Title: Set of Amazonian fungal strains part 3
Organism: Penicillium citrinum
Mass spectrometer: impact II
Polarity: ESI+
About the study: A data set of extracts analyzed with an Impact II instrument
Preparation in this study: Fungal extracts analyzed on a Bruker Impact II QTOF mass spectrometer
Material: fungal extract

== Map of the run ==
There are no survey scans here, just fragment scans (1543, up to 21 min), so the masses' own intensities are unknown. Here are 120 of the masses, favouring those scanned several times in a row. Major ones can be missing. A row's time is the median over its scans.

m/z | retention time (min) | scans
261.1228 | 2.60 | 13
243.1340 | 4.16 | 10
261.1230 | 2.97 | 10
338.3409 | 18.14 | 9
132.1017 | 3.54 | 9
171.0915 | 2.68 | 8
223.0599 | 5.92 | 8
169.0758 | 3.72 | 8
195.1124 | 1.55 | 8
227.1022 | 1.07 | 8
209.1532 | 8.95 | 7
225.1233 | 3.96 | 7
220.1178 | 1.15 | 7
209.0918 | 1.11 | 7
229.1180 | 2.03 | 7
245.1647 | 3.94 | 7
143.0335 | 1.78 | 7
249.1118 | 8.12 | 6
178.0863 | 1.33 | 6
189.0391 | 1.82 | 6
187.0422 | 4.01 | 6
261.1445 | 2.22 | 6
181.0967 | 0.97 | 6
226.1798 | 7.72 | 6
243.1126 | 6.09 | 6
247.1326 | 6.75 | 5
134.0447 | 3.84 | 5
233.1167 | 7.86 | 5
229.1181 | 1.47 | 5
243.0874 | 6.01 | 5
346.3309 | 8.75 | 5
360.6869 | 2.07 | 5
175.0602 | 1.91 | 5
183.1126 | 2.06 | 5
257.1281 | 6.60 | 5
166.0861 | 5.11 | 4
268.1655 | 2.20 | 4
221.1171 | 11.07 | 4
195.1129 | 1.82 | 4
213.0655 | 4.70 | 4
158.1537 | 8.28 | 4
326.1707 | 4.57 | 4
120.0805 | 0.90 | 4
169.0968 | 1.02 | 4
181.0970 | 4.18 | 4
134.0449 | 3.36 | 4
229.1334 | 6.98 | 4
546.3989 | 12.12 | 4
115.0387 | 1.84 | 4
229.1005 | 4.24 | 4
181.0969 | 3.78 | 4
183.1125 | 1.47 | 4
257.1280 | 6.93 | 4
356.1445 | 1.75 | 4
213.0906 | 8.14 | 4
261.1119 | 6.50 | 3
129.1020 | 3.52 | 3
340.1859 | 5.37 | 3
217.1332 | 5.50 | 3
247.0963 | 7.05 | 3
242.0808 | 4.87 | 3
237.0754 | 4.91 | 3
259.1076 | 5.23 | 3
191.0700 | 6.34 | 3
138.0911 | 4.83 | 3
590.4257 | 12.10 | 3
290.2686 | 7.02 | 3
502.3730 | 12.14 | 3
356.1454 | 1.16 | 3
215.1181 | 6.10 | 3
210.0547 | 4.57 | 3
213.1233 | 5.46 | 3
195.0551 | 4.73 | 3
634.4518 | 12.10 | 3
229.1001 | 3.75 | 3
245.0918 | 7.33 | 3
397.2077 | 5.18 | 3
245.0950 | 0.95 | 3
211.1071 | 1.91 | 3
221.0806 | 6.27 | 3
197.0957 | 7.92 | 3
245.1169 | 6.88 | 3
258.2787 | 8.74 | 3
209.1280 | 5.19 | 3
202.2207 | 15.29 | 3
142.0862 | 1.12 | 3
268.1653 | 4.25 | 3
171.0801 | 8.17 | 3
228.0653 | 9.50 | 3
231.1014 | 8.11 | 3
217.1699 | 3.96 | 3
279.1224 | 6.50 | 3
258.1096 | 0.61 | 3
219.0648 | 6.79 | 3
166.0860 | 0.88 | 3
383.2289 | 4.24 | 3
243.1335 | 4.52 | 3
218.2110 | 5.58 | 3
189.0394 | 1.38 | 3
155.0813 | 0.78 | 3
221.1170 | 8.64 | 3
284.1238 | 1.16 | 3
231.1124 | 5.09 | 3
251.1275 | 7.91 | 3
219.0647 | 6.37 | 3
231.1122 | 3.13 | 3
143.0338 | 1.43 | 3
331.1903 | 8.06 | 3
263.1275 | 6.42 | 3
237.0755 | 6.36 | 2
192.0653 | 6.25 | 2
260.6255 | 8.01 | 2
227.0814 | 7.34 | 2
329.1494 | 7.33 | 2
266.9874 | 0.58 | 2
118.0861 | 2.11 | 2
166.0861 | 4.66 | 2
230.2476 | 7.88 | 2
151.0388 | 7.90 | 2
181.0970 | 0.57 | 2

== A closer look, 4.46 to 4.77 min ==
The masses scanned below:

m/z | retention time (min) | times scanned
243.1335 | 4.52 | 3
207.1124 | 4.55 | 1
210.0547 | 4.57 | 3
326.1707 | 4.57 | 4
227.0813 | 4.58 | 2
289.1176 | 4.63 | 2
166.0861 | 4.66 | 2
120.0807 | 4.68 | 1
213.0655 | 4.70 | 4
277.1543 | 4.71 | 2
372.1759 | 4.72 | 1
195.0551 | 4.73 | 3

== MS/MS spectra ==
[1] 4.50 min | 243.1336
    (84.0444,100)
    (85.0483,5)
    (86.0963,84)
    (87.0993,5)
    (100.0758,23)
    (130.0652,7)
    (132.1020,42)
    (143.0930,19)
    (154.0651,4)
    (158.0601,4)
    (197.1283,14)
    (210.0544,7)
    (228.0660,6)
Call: Ion formula C11H19N2O4+; adduct and structure open.
Peak assignments:
  197.1283: C10H17N2O2+ loss of CH2O2
  158.0601: C10H8NO+
  154.0651: C11H8N+
  132.1020: C6H14NO2+
  130.0652: C9H8N+
  100.0758: C5H10NO+
  86.0963: C5H12N+
  84.0444: C4H6NO+

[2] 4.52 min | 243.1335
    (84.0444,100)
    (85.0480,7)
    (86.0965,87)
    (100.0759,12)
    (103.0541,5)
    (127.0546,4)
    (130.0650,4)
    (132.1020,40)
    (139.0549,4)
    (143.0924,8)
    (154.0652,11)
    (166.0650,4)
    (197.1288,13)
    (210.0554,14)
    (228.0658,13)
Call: Ion formula C11H19N2O4+; adduct and structure open.
Ranked candidates for C11H18N2O4 [M+H]+:
  Pyroglutamylleucine, CC(C)CC(NC(=O)C1CCC(=O)N1)C(=O)O 0.22
  PyroglutamylIsoleucine, CCC(C)C(NC(=O)C1CCC(=O)N1)C(=O)O 0.07
  something else 0.71
Peak assignments:
  197.1288: C10H17N2O2+ loss of CH2O2
  154.0652: C11H8N+
  132.1020: C6H14NO2+
  130.0650: C9H8N+
  127.0546: C10H7+
  103.0541: C8H7+
  100.0759: C5H10NO+
  86.0965: C5H12N+
  84.0444: C4H6NO+

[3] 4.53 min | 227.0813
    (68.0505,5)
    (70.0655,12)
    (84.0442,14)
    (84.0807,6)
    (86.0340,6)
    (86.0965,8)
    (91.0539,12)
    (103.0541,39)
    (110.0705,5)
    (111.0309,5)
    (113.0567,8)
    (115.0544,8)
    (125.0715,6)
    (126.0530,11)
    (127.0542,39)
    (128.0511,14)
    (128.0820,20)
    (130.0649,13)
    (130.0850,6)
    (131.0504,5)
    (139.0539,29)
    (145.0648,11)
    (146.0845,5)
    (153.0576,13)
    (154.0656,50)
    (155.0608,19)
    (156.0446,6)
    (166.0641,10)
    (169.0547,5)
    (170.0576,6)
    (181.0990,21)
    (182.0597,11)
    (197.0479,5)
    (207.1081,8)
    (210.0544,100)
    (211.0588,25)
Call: Likely formula C13H10N2O2 ([M+H]+, ion C13H11N2O2+).
Peak assignments:
  210.0544: C13H8NO2+ loss of NH3
  182.0597: C12H8NO+ loss of CH3NO
  156.0446: C10H6NO+ loss of C3H5NO
  155.0608: C10H7N2+ loss of C3H4O2
  154.0656: C11H8N+ loss of C2H3NO2
  153.0576: C11H7N+•
  145.0648: C10H9O+ loss of C3H2N2O
  139.0539: C11H7+ loss of C2H4N2O2
  130.0649: C9H8N+ loss of C4H3NO2
  127.0542: C10H7+
  115.0544: C9H7+
  103.0541: C8H7+
  91.0539: C7H7+
  84.0442: C4H6NO+
  68.0505: C4H6N+

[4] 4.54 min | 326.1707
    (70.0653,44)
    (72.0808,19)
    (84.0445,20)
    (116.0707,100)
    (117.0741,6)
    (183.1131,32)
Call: Ion formula C15H24N3O5+; adduct and structure open.
Ranked candidates:
  Glu-Val-Pro, CC(C)C(NC(=O)C(N)CCC(=O)O)C(=O)N1CCCC1C(=O)O as [M+H-H2O]+ 0.10
  CC(C)C(NC(=O)C1CCC(=O)N1)C(=O)N1CCCC1C(=O)O as [M+H]+ (in silico) 0.07
  something else 0.83
Peak assignments:
  183.1131: C9H15N2O2+
  116.0707: C5H10NO2+
  84.0445: C4H6NO+
  72.0808: C4H10N+
  70.0653: C4H8N+

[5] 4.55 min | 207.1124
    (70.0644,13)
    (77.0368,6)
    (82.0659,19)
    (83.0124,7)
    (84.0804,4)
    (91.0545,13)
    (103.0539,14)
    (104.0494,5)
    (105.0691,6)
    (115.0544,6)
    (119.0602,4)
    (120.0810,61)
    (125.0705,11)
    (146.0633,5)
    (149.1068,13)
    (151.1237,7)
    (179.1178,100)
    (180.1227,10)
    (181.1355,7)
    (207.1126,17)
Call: Likely formula C11H14N2O2 ([M+H]+, ion C11H15N2O2+).
Peak assignments:
  207.1126: C11H15N2O2+ (precursor)
  179.1178: C10H15N2O+ loss of CO
  151.1237: C9H15N2+ loss of C2O2
  149.1068: C9H13N2+ loss of C2H2O2
  125.0705: C6H9N2O+ loss of C5H6O
  120.0810: C8H10N+ loss of C3H5NO2
  119.0602: C7H7N2+ loss of C4H8O2
  115.0544: C9H7+ loss of C2H8N2O2
  105.0691: C8H9+
  104.0494: C7H6N+
  103.0539: C8H7+
  91.0545: C7H7+
  84.0804: C5H10N+
  83.0124: C4H3O2+
  82.0659: C5H8N+
  70.0644: C4H8N+

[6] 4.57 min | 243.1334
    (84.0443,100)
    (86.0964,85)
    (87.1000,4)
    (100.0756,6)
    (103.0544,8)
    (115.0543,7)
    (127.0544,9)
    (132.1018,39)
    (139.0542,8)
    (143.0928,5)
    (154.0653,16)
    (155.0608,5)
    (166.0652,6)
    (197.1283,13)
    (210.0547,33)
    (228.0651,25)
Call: Ion formula C11H19N2O4+; adduct and structure open.
Ranked candidates for C11H18N2O4 [M+H]+:
  Pyroglutamylleucine, CC(C)CC(NC(=O)C1CCC(=O)N1)C(=O)O 0.22
  PyroglutamylIsoleucine, CCC(C)C(NC(=O)C1CCC(=O)N1)C(=O)O 0.07
  something else 0.71
Peak assignments:
  197.1283: C10H17N2O2+ loss of CH2O2
  155.0608: C10H7N2+
  154.0653: C11H8N+
  132.1018: C6H14NO2+
  127.0544: C10H7+
  115.0543: C9H7+
  103.0544: C8H7+
  100.0756: C5H10NO+
  86.0964: C5H12N+
  84.0443: C4H6NO+

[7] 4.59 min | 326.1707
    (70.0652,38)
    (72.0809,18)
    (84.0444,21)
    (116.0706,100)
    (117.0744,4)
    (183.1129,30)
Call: Ion formula C15H24N3O5+; adduct and structure open.
Ranked candidates:
  Glu-Val-Pro, CC(C)C(NC(=O)C(N)CCC(=O)O)C(=O)N1CCCC1C(=O)O as [M+H-H2O]+ 0.10
  CC(C)C(NC(=O)C1CCC(=O)N1)C(=O)N1CCCC1C(=O)O as [M+H]+ (in silico) 0.07
  something else 0.83
Peak assignments:
  183.1129: C9H15N2O2+
  116.0706: C5H10NO2+
  84.0444: C4H6NO+
  72.0809: C4H10N+
  70.0652: C4H8N+

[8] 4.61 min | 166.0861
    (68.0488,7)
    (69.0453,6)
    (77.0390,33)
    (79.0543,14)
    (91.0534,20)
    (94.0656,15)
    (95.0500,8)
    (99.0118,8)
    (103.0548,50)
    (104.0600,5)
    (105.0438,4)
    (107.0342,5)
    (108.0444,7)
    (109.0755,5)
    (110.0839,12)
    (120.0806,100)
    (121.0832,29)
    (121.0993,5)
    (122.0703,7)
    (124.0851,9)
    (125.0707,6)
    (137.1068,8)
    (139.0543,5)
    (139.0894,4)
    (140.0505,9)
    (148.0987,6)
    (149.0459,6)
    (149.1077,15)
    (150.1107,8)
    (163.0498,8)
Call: Likely formula C9H11NO2 ([M+H]+, ion C9H12NO2+).
Peak assignments:
  120.0806: C8H10N+ loss of CH2O2
  108.0444: C6H6NO+ loss of C3H6O
  103.0548: C8H7+ loss of CH5NO2
  95.0500: C6H7O+ loss of C3H5NO
  94.0656: C6H8N+ loss of C3H4O2
  91.0534: C7H7+ loss of C2H5NO2
  79.0543: C6H7+ loss of C3H5NO2
  77.0390: C6H5+ loss of C3H7NO2
  68.0488: C4H6N+ loss of C5H6O2

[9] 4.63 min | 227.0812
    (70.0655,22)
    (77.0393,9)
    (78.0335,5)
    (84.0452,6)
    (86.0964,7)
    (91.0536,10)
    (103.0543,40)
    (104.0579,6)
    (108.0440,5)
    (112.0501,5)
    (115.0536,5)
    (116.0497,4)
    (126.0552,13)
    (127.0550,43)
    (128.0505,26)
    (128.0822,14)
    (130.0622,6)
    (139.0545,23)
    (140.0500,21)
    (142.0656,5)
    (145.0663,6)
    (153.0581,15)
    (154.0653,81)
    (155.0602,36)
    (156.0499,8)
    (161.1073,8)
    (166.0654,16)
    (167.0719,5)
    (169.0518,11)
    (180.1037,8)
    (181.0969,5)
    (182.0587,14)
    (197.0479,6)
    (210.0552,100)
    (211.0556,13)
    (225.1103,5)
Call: Likely formula C13H10N2O2 ([M+H]+, ion C13H11N2O2+).
Peak assignments:
  210.0552: C13H8NO2+ loss of NH3
  169.0518: C11H7NO+•
  166.0654: C12H8N+ loss of CH3NO2
  155.0602: C10H7N2+ loss of C3H4O2
  154.0653: C11H8N+ loss of C2H3NO2
  153.0581: C11H7N+•
  142.0656: C10H8N+ loss of C3H3NO2
  140.0500: C10H6N+ loss of C3H5NO2
  139.0545: C11H7+ loss of C2H4N2O2
  128.0505: C9H6N+ loss of C4H5NO2
  127.0550: C10H7+
  116.0497: C8H6N+
  115.0536: C9H7+
  108.0440: C6H6NO+
  103.0543: C8H7+
  91.0536: C7H7+
  84.0452: C4H6NO+
  78.0335: C5H4N+
  77.0393: C6H5+

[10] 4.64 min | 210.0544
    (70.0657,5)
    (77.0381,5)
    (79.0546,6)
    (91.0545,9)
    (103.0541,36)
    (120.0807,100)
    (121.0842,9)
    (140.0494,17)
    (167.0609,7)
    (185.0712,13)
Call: Comes out with scan 3, and together they fit one molecule, C13H10N2O2, as [M+H]+ there and [M+H-NH3]+ here. So this ion is probably C13H8NO2+.

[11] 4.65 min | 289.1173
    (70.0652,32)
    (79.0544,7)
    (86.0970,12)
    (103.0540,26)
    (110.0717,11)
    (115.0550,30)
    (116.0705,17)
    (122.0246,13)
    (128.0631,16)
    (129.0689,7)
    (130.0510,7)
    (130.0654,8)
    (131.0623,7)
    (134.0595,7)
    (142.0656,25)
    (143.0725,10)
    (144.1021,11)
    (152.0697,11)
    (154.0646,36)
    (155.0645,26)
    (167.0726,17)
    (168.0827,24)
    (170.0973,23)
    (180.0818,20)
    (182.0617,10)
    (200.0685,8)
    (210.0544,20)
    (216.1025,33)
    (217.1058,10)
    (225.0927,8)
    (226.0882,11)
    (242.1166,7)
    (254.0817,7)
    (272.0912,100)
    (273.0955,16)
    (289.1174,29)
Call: Tentatively Penipyridone D, NC(=O)c1cn(CCO)c(C(O)c2ccccc2)cc1=O (C15H16N2O4, [M+H]+).
Ranked candidates for C15H16N2O4 [M+H]+:
  Penipyridone D, NC(=O)c1cn(CCO)c(C(O)c2ccccc2)cc1=O 0.61
  something else 0.39
Peak assignments:
  289.1174: C15H17N2O4+ (precursor)
  272.0912: C15H14NO4+ loss of NH3
  254.0817: C15H12NO3+ loss of H2O + NH3
  216.1025: C13H14NO2+ loss of C2H3NO2
  210.0544: C13H8NO2+
  180.0818: C13H10N+
  170.0973: C12H12N+
  167.0726: C12H9N+•
  154.0646: C11H8N+
  152.0697: C8H10NO2+
  142.0656: C10H8N+
  134.0595: C8H8NO+
  130.0654: C9H8N+
  130.0510: C5H8NO3+
  128.0631: C10H8+•
  122.0246: C6H4NO2+
  116.0705: C5H10NO2+
  115.0550: C9H7+
  103.0540: C8H7+
  86.0970: C5H12N+
  79.0544: C6H7+
  70.0652: C4H8N+

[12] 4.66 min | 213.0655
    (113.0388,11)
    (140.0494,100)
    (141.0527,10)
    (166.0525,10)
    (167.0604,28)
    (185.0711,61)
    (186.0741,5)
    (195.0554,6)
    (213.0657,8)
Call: Likely formula C12H8N2O2 ([M+H]+, ion C12H9N2O2+).
Ranked candidates for C12H8N2O2 [M+H]+:
  9H-pyrido[3,4-b]indole-3-carboxylic acid, O=C(O)c1cc2c(cn1)[nH]c1ccccc12 0.43
  9H-Pyrido[3,4-b]indole-1-carboxylic acid, O=C(O)c1nccc2c1[nH]c1ccccc12 0.05
  something else 0.52
Peak assignments:
  213.0657: C12H9N2O2+ (precursor)
  195.0554: C12H7N2O+ loss of H2O
  185.0711: C11H9N2O+ loss of CO
  167.0604: C11H7N2+ loss of CH2O2
  140.0494: C10H6N+ loss of C2H3NO2
  113.0388: C9H5+

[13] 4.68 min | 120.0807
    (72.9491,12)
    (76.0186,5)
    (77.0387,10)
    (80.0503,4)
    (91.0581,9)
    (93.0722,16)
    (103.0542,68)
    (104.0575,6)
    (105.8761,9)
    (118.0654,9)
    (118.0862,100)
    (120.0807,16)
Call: Ion formula C8H10N+; adduct and structure open. Possibly formed in the source. Some main peaks are unassigned, so the spectrum may be mixed.

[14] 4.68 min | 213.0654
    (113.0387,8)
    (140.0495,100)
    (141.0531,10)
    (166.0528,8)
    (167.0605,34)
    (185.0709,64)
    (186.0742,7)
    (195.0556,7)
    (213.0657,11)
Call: Likely formula C12H8N2O2 ([M+H]+, ion C12H9N2O2+).
Ranked candidates for C12H8N2O2 [M+H]+:
  9H-pyrido[3,4-b]indole-3-carboxylic acid, O=C(O)c1cc2c(cn1)[nH]c1ccccc12 0.43
  9H-Pyrido[3,4-b]indole-1-carboxylic acid, O=C(O)c1nccc2c1[nH]c1ccccc12 0.05
  something else 0.52
Peak assignments:
  213.0657: C12H9N2O2+ (precursor)
  195.0556: C12H7N2O+ loss of H2O
  185.0709: C11H9N2O+ loss of CO
  167.0605: C11H7N2+ loss of CH2O2
  140.0495: C10H6N+ loss of C2H3NO2
  113.0387: C9H5+

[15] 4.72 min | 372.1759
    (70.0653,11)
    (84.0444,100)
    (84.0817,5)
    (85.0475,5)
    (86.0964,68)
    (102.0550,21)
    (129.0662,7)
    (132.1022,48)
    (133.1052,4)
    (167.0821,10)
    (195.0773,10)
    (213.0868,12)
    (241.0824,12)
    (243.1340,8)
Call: Ion formula C16H26N3O7+; adduct and structure open.
Ranked candidates for C16H27N3O8 [M+H-H2O]+:
  Glu-Glu-Leu, CC(C)CC(NC(=O)C(CCC(=O)O)NC(=O)C(N)CCC(=O)O)C(=O)O 0.10
  Glu-Glu-Ile, CCC(C)C(NC(=O)C(CCC(=O)O)NC(=O)C(N)CCC(=O)O)C(=O)O 0.04
  something else 0.86
Peak assignments:
  243.1340: C11H19N2O4+
  241.0824: C10H13N2O5+
  213.0868: C9H13N2O4+
  195.0773: C9H11N2O3+
  167.0821: C8H11N2O2+
  132.1022: C6H14NO2+
  129.0662: C5H9N2O2+
  102.0550: C4H8NO2+
  86.0964: C5H12N+
  84.0817: C5H10N+
  84.0444: C4H6NO+
  70.0653: C4H8N+

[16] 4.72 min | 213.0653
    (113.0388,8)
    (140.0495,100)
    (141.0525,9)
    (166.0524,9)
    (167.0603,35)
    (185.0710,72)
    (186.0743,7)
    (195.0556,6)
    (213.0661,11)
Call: Likely formula C12H8N2O2 ([M+H]+, ion C12H9N2O2+).
Ranked candidates for C12H8N2O2 [M+H]+:
  9H-pyrido[3,4-b]indole-3-carboxylic acid, O=C(O)c1cc2c(cn1)[nH]c1ccccc12 0.43
  9H-Pyrido[3,4-b]indole-1-carboxylic acid, O=C(O)c1nccc2c1[nH]c1ccccc12 0.05
  something else 0.52
Peak assignments:
  213.0661: C12H9N2O2+ (precursor)
  195.0556: C12H7N2O+ loss of H2O
  185.0710: C11H9N2O+ loss of CO
  167.0603: C11H7N2+ loss of CH2O2
  140.0495: C10H6N+ loss of C2H3NO2
  113.0388: C9H5+

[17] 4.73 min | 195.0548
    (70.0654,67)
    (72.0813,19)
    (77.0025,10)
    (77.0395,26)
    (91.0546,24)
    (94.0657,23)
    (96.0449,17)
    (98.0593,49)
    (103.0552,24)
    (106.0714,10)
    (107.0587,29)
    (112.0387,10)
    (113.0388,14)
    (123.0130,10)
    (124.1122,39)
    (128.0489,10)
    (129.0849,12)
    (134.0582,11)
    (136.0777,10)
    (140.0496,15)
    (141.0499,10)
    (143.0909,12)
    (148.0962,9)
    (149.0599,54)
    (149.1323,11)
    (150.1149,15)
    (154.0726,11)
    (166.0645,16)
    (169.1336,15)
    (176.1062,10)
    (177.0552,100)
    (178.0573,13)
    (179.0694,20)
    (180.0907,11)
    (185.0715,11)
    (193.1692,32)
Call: Ion formula C12H7N2O+; adduct and structure open. Another ion of the same compound would help confirm this. Some main peaks are unassigned, so the spectrum may be mixed.

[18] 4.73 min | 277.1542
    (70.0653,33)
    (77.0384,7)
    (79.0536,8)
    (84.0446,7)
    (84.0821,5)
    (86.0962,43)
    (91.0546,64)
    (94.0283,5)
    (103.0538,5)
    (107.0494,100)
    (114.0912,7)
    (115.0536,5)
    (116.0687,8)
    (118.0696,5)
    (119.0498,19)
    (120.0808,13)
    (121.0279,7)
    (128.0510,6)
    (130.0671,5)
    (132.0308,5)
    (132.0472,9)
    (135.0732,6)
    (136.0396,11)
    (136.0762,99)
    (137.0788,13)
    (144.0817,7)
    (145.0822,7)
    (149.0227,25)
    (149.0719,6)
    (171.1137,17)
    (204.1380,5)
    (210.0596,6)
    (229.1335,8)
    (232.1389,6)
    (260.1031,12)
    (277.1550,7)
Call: C15H20N2O3, [M+H]+: Cyclo(Tyr-Leu) or an isomer (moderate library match). CC(C)CC1NC(=O)C(Cc2ccc(O)cc2)NC1=O.
Peak assignments:
  277.1550: C15H21N2O3+ (precursor)
  204.1380: C13H18NO+ loss of C2H3NO2
  171.1137: C8H15N2O2+
  136.0762: C8H10NO+
  119.0498: C8H7O+
  114.0912: C6H12NO+
  107.0494: C7H7O+
  91.0546: C7H7+
  86.0962: C5H12N+
  79.0536: C6H7+

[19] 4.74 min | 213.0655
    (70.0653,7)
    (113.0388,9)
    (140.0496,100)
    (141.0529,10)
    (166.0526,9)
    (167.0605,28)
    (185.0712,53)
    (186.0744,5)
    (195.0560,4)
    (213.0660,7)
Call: Likely formula C12H8N2O2 ([M+H]+, ion C12H9N2O2+).
Ranked candidates for C12H8N2O2 [M+H]+:
  9H-pyrido[3,4-b]indole-3-carboxylic acid, O=C(O)c1cc2c(cn1)[nH]c1ccccc12 0.43
  9H-Pyrido[3,4-b]indole-1-carboxylic acid, O=C(O)c1nccc2c1[nH]c1ccccc12 0.05
  something else 0.52
Peak assignments:
  213.0660: C12H9N2O2+ (precursor)
  195.0560: C12H7N2O+ loss of H2O
  185.0712: C11H9N2O+ loss of CO
  167.0605: C11H7N2+ loss of CH2O2
  140.0496: C10H6N+ loss of C2H3NO2
  113.0388: C9H5+

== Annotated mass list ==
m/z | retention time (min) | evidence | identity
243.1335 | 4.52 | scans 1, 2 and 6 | C11H19N2O4+
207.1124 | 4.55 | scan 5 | probably C11H14N2O2 [M+H]+
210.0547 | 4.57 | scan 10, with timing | probably [M+H-NH3]+ of the molecule that gives 227.0813 (C13H10N2O2)
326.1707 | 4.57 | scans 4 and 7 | C15H24N3O5+
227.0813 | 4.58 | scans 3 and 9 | probably C13H10N2O2 [M+H]+
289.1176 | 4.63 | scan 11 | tentatively Penipyridone D, C15H16N2O4 [M+H]+
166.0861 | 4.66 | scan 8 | probably C9H11NO2 [M+H]+
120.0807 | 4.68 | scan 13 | probably C8H10N+ (the spectrum may be mixed)
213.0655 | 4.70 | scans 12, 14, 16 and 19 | probably C12H8N2O2 [M+H]+
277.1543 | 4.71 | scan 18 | tentatively Cyclo(Tyr-Leu) or an isomer, C15H20N2O3 [M+H]+
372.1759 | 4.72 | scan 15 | C16H26N3O7+
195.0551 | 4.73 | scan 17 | probably C12H7N2O+ (the spectrum may be mixed)

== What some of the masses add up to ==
- At 4.58 min, 2 masses probably come from one molecule, C13H10N2O2: 227.0813 [M+H]+ and 210.0547 [M+H-NH3]+.